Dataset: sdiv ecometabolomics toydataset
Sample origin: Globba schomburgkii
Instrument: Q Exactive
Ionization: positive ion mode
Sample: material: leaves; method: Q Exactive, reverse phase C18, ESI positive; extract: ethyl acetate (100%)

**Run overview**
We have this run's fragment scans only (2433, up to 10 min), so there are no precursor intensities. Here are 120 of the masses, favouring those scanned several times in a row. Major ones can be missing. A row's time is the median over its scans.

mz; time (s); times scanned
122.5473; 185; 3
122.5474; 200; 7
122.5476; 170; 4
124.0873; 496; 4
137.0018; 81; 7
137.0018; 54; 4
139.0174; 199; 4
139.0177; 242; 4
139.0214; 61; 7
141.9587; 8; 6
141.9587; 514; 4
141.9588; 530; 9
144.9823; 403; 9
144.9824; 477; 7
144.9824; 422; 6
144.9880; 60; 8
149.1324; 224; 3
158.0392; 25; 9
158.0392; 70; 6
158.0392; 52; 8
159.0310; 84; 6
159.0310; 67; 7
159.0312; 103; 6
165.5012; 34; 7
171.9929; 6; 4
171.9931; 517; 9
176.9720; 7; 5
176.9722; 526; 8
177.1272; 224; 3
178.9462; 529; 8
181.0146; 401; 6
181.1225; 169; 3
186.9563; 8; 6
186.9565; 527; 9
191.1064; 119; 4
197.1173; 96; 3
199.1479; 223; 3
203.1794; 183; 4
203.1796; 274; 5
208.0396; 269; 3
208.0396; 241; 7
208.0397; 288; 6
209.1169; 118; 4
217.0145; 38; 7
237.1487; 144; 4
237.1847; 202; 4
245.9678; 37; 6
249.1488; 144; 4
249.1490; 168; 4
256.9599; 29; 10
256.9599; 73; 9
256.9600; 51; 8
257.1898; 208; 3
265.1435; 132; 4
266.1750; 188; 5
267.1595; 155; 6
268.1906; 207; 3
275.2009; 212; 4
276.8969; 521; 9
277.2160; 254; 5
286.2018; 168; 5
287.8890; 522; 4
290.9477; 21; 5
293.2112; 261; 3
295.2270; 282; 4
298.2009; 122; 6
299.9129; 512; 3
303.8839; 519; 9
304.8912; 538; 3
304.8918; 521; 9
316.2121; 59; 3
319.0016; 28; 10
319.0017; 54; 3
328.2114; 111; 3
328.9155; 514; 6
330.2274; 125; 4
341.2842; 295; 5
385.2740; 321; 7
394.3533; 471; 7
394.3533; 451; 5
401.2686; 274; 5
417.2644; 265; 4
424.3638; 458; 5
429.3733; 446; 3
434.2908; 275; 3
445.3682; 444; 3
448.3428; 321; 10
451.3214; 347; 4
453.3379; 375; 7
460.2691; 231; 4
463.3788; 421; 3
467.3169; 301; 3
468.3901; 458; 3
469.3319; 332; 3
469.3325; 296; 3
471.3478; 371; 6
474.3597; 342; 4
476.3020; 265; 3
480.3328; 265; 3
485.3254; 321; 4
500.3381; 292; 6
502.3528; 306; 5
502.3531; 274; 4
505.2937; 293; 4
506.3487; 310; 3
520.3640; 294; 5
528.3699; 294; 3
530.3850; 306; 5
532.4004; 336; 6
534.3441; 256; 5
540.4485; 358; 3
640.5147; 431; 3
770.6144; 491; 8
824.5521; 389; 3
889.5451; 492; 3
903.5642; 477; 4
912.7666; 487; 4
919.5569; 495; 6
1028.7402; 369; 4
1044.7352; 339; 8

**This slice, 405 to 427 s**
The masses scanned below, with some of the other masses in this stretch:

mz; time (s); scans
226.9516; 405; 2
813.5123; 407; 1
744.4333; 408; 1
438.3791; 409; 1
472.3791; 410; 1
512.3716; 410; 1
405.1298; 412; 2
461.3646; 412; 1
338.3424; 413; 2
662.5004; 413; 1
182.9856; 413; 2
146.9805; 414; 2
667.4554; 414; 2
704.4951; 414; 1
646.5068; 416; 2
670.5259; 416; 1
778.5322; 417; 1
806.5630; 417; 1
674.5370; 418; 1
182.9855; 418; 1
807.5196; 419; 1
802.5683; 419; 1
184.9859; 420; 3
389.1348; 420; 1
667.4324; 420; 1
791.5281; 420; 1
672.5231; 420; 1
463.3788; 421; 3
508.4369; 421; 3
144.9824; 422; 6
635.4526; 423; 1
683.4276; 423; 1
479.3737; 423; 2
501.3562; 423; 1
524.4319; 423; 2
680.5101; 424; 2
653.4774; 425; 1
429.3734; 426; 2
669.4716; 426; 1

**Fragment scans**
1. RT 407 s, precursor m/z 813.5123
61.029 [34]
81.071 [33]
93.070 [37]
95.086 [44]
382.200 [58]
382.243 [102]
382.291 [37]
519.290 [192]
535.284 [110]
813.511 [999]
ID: Small ions: 95.086 C7H11+, 93.070 C7H9+, 81.071 C6H9+, 61.029 C2H5O2+.

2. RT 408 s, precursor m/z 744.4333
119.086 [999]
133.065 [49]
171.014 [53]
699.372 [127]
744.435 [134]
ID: Small ions: 119.086 C9H11+. Ranked ion formulas (unconfirmed): C34H66NO16+, score 0.13.

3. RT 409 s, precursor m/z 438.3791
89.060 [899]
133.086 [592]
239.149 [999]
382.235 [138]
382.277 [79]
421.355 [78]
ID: Likely formula C23H48O6 ([M+NH4]+, ion C23H52NO6+). Estimated probability 0.88. Class: Organooxygen compounds.
Assigned peaks: 239.149 = C10H23O6+; 421.355 = C23H49O6+
Possible structures for C23H48O6 [M+NH4]+ (probability): 2-[2-[2-[2-(2-tridecoxyethoxy)ethoxy]ethoxy]ethoxy]ethanol, CCCCCCCCCCCCCOCCOCCOCCOCCOCCO (13%); CCCCCCCCCCCC(C)OCCOCCOCCOCCOCCO (in silico) (8%); CCCCCCCC(CCCCC)OCCOCCOCCOCCOCCO (3%); other (76%)

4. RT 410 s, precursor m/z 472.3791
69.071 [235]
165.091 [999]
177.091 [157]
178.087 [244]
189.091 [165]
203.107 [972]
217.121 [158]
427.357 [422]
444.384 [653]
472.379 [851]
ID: Best ion formula, uncertain: C30H50NO3+. Estimated probability 0.75.
Assigned peaks: 69.071 = C5H9+; 165.091 = C10H13O2+; 177.091 = C11H13O2+; 178.087 = C10H12NO2+; 189.091 = C12H13O2+; 203.107 = C13H15O2+; 217.121 = C14H17O2+; 427.357 = C29H47O2+; 444.384 = C29H50NO2+; 472.379 = C30H50NO3+ (precursor)

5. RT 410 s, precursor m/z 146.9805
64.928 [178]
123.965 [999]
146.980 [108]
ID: Probably not a sample metabolite as such: magnesium adduct ion, MgC2H4N2O2Cl+. Estimated probability 0.69.

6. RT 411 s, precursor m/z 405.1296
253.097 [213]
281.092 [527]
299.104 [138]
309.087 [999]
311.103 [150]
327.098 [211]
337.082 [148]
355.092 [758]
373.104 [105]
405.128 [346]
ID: Precursor loses CH4O to 373.104. Ranked ion formulas (unconfirmed): C19H21N2O8+, score 0.70; C20H25N2O3S2+, score 0.27. Top candidate: [M+H]+ of C19H20N2O8. Assuming C19H21N2O8+: assigned ions: 373.104 C18H17N2O7+, 355.092 C18H15N2O6+, 337.082 C18H13N2O5+, 327.098 C17H15N2O5+, 311.103 C17H15N2O4+, 309.087 C17H13N2O4+, 299.104 C16H15N2O4+, 281.092 C16H13N2O3+, 253.097 C15H13N2O2+.

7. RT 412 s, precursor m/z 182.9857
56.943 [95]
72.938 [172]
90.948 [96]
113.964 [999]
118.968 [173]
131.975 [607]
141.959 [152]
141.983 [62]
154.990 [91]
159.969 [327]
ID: Likely inorganic or metal-containing ion. Estimated probability 0.80.

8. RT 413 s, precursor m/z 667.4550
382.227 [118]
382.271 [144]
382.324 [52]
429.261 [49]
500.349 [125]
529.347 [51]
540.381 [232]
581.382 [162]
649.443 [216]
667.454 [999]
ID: Precursor loses H2O to 649.443.

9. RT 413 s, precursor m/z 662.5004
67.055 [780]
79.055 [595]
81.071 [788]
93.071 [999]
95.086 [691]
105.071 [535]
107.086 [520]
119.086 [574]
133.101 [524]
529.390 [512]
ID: Best ion formula, uncertain: C39H68NO7+. Estimated probability 0.59.
Assigned peaks: 67.055 = C5H7+; 79.055 = C6H7+; 81.071 = C6H9+; 93.071 = C7H9+; 95.086 = C7H11+; 105.071 = C8H9+; 107.086 = C8H11+; 119.086 = C9H11+; 133.101 = C10H13+; 529.390 = C33H53O5+

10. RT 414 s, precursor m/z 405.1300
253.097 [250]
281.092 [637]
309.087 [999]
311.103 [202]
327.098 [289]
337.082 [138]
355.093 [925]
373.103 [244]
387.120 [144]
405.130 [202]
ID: Precursor loses H2O to 387.120, CH4O to 373.103. Ranked ion formulas (unconfirmed): C19H21N2O8+, score 0.55. Top candidate: [M+H]+ of C19H20N2O8. Assuming C19H21N2O8+: assigned product ions: 387.120 C19H19N2O7+, 373.103 C18H17N2O7+, 355.093 C18H15N2O6+, 337.082 C18H13N2O5+, 327.098 C17H15N2O5+, 311.103 C17H15N2O4+, 309.087 C17H13N2O4+, 281.092 C16H13N2O3+, 253.097 C15H13N2O2+.

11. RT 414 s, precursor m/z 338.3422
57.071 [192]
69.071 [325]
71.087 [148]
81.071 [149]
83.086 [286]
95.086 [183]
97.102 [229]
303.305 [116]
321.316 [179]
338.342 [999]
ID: Likely formula C22H43NO ([M+H]+, ion C22H44NO+). Estimated probability 0.94. Class: Fatty Acyls.
Assigned peaks: 57.071 = C4H9+; 69.071 = C5H9+; 71.087 = C5H11+; 81.071 = C6H9+; 83.086 = C6H11+; 95.086 = C7H11+; 97.102 = C7H13+; 303.305 = C22H39+; 321.316 = C22H41O+; 338.342 = C22H44NO+ (precursor)

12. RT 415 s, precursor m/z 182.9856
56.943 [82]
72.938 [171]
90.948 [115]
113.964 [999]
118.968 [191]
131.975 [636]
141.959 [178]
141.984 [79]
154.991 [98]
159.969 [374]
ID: Likely inorganic or metal-containing ion. Estimated probability 0.80.

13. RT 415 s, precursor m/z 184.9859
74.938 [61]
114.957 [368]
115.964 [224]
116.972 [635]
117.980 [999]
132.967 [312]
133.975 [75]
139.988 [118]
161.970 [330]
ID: Likely inorganic or metal-containing ion. Estimated probability 0.80.

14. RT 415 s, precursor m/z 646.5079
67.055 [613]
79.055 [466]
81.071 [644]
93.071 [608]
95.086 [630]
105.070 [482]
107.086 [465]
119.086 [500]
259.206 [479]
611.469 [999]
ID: Best ion formula, uncertain: C39H68NO6+.
Assigned peaks: 67.055 = C5H7+; 79.055 = C6H7+; 81.071 = C6H9+; 93.071 = C7H9+; 95.086 = C7H11+; 105.070 = C8H9+; 107.086 = C8H11+; 119.086 = C9H11+; 259.206 = C18H27O+; 611.469 = C39H63O5+

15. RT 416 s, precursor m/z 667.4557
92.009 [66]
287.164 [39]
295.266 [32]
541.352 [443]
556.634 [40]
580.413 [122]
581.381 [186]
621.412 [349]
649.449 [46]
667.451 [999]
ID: Precursor loses H2O to 649.449, C2H6O to 621.412. Ranked ion formulas (unconfirmed): C34H68O10P+, score 0.36; C41H63O7+, score 0.34; C39H64NaO7+, score 0.22.

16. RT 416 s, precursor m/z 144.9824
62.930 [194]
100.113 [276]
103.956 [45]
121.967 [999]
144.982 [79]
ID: Likely inorganic or metal-containing ion. Estimated probability 0.80.

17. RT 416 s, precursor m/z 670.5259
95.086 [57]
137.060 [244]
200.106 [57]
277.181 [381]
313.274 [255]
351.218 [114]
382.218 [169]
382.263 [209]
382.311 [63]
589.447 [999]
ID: Likely formula C38H68O8 ([M+NH4]+, ion C38H72NO8+). A better scan would help confirm this. Estimated probability 0.71.
Assigned peaks: 95.086 = C7H11+; 137.060 = C8H9O2+; 200.106 = C13H14NO+; 277.181 = C17H25O3+; 313.274 = C19H37O3+; 351.218 = C20H31O5+; 589.447 = C36H61O6+
Possible structures for C38H68O8 [M+NH4]+ (probability): CCCCCCCCCCCCC(O)C1CCC(C(O)CCC2CC(CCCCCC(O)CC3=CC(C)OC3=O)OC(C)(C)O2)O1 (7%); CCCCCCCCCCCCC(O)C1CCC(C(O)CCCC2OC(C)(C)OC2CCCCCC(O)CC2=CC(C)OC2=O)O1 (5%); other (88%)

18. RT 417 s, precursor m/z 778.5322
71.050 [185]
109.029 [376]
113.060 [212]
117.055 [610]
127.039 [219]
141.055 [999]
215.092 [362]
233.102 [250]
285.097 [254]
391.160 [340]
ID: Small ions: 117.055 C5H9O3+, 71.050 C4H7O+.

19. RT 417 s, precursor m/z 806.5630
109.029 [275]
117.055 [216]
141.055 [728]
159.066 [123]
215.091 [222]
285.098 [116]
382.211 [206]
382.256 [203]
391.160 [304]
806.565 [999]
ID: Small ions: 117.055 C5H9O3+.

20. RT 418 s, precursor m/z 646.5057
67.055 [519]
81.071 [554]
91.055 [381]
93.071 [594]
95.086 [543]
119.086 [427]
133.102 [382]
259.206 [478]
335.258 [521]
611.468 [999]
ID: Best ion formula, uncertain: C39H68NO6+.
Assigned peaks: 67.055 = C5H7+; 81.071 = C6H9+; 91.055 = C7H7+; 93.071 = C7H9+; 95.086 = C7H11+; 119.086 = C9H11+; 133.102 = C10H13+; 259.206 = C18H27O+; 335.258 = C21H35O3+; 611.468 = C39H63O5+

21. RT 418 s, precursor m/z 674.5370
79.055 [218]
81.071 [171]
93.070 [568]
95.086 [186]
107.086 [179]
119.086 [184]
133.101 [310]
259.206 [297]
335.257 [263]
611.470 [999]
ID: Small ions: 133.101 C10H13+, 119.086 C9H11+, 107.086 C8H11+, 95.086 C7H11+, 93.070 C7H9+, 81.071 C6H9+, 79.055 C6H7+.

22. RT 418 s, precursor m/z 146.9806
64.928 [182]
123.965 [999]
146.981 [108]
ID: Probably not a sample metabolite as such: magnesium adduct ion, MgC2H4N2O2Cl+. Estimated probability 0.69.

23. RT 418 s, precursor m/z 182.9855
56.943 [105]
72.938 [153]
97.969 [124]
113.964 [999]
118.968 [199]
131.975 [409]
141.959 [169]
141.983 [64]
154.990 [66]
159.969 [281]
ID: Likely inorganic or metal-containing ion. Estimated probability 0.80.

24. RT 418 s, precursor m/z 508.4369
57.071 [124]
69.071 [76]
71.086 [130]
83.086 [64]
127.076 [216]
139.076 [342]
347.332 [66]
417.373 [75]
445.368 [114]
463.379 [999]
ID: Best ion formula, uncertain: C31H58NO4+. Estimated probability 0.83.
Assigned peaks: 57.071 = C4H9+; 69.071 = C5H9+; 71.086 = C5H11+; 83.086 = C6H11+; 127.076 = C7H11O2+; 139.076 = C8H11O2+; 347.332 = C24H43O+; 417.373 = C28H49O2+; 445.368 = C29H49O3+; 463.379 = C29H51O4+

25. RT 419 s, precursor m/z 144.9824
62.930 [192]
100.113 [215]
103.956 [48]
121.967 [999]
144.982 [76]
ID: Likely inorganic or metal-containing ion. Estimated probability 0.80.

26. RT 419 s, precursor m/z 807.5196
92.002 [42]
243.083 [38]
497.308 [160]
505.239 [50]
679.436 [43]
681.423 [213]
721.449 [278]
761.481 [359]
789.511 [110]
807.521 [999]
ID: Precursor loses H2O to 789.511, C2H6O to 761.481.

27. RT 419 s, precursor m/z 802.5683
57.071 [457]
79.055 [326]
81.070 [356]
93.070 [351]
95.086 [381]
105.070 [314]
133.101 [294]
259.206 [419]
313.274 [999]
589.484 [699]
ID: Small ions: 133.101 C10H13+, 105.070 C8H9+, 95.086 C7H11+, 93.070 C7H9+, 81.070 C6H9+, 79.055 C6H7+, 57.071 C4H9+.

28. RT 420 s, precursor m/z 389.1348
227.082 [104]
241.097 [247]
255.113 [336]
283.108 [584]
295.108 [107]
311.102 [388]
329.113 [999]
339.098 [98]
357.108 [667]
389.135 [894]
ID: Likely formula C19H20N2O7 ([M+H]+, ion C19H21N2O7+). Estimated probability 0.81.
Assigned peaks: 227.082 = C13H11N2O2+; 241.097 = C14H13N2O2+; 255.113 = C15H15N2O2+; 283.108 = C16H15N2O3+; 295.108 = C17H15N2O3+; 311.102 = C17H15N2O4+; 329.113 = C17H17N2O5+; 339.098 = C18H15N2O5+; 357.108 = C18H17N2O6+; 389.135 = C19H21N2O7+ (precursor)

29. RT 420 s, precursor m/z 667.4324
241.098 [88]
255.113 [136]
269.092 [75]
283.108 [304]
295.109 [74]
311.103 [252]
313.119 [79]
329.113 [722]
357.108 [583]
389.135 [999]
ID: Best ion formula, uncertain: C39H64KO6+.
Assigned peaks: 295.109 = C17H20KO2+; 311.103 = C17H20KO3+; 313.119 = C17H22KO3+; 329.113 = C17H22KO4+; 357.108 = C18H22KO5+; 389.135 = C19H26KO6+

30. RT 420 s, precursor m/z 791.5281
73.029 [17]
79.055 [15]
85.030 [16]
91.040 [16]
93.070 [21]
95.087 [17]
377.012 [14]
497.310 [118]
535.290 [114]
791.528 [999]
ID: Small ions: 95.087 C7H11+, 93.070 C7H9+, 91.040 C3H7O3+, 85.030 C4H5O2+, 79.055 C6H7+, 73.029 C3H5O2+.

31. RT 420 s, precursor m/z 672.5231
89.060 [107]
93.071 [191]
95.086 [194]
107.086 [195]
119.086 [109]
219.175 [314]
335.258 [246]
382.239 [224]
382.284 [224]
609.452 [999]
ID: Small ions: 119.086 C9H11+, 107.086 C8H11+, 95.086 C7H11+, 93.071 C7H9+, 89.060 C4H9O2+.

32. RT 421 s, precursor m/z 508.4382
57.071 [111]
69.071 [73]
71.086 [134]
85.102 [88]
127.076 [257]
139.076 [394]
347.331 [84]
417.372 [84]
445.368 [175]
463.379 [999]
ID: Best ion formula, uncertain: C31H58NO4+. Estimated probability 0.83.
Assigned peaks: 57.071 = C4H9+; 69.071 = C5H9+; 71.086 = C5H11+; 85.102 = C6H13+; 127.076 = C7H11O2+; 139.076 = C8H11O2+; 347.331 = C24H43O+; 417.372 = C28H49O2+; 445.368 = C29H49O3+; 463.379 = C29H51O4+

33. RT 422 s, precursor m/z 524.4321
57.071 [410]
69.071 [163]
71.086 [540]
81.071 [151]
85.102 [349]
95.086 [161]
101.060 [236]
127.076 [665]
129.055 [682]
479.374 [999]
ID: Best ion formula, uncertain: C31H58NO5+. Estimated probability 0.54.
Assigned peaks: 57.071 = C4H9+; 69.071 = C5H9+; 71.086 = C5H11+; 81.071 = C6H9+; 85.102 = C6H13+; 95.086 = C7H11+; 101.060 = C5H9O2+; 127.076 = C7H11O2+; 129.055 = C6H9O3+; 479.374 = C29H51O5+

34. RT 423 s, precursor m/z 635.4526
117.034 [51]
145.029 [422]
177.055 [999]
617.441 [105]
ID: Tentatively COc1cc(C=CC(=O)OCCCCCCCCCCCCCCCCCCCCCCCC(=O)OCC(O)CO)ccc1O or a related isomer (C37H62O8, [M+H]+). Estimated probability 0.52. Class: Cinnamic acids and derivatives.
Assigned peaks: 117.034 = C8H5O+; 145.029 = C9H5O2+; 177.055 = C10H9O3+; 617.441 = C37H61O7+
Possible structures for C37H62O8 [M+H]+ (probability): COc1cc(C=CC(=O)OCCCCCCCCCCCCCCCCCCCCCCCC(=O)OCC(O)CO)ccc1O (24%); COc1cc(C=CC(=O)OCC(O)COC(=O)CCCCCCCCCCCCCCCCCCCCCCCO)ccc1O (in silico) (3%); other (73%)

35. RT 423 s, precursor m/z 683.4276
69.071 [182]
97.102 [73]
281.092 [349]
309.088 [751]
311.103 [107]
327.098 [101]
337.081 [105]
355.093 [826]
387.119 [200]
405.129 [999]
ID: Small ions: 97.102 C7H13+, 69.071 C5H9+.

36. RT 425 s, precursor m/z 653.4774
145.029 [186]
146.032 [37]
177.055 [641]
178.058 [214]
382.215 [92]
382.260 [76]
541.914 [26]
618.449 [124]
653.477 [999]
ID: Best ion formula, uncertain: C39H66NaO6+.
Assigned peaks: 145.029 = C9H5O2+; 177.055 = C10H9O3+; 382.215 = C22H31NaO4+•; 653.477 = C39H66NaO6+ (precursor)

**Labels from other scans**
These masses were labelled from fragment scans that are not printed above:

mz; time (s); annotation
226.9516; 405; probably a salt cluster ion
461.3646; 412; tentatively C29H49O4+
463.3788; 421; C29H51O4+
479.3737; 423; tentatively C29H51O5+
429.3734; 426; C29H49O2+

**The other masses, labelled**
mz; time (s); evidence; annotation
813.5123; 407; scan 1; unassigned
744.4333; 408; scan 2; unassigned
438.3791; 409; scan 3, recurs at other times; probably C23H48O6 [M+NH4]+ (perhaps background, or a peak's tail)
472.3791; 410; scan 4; tentatively C30H50NO3+
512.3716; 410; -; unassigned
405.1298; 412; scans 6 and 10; unassigned
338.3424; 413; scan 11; probably C22H43NO [M+H]+
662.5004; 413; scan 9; tentatively C39H68NO7+
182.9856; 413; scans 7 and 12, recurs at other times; probably an inorganic or metal-containing ion (perhaps background, or a peak's tail)
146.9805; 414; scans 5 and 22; probably a magnesium adduct ion
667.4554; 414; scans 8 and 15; unassigned
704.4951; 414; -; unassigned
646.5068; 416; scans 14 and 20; tentatively C39H68NO6+
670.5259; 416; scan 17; probably C38H68O8 [M+NH4]+
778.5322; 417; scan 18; unassigned
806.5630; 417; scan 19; unassigned
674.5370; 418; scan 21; unassigned
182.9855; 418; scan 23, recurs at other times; probably an inorganic or metal-containing ion (perhaps background, or a peak's tail)
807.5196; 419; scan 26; unassigned
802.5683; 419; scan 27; unassigned
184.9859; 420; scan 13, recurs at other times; probably an inorganic or metal-containing ion (perhaps background, or a peak's tail)
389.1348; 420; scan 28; probably C19H20N2O7 [M+H]+
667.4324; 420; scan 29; tentatively C39H64KO6+
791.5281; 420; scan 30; unassigned
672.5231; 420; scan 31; unassigned
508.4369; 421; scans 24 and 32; tentatively C31H58NO4+
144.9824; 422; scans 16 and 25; probably an inorganic or metal-containing ion
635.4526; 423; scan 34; tentatively COc1cc(C=CC(=O)OCCCCCCCCCCCCCCCCCCCCCCCC(=O)OCC(O)CO)ccc1O or an isomer, C37H62O8 [M+H]+
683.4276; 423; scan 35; unassigned
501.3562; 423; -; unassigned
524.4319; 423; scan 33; tentatively C31H58NO5+
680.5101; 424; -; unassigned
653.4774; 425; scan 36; tentatively C39H66NaO6+
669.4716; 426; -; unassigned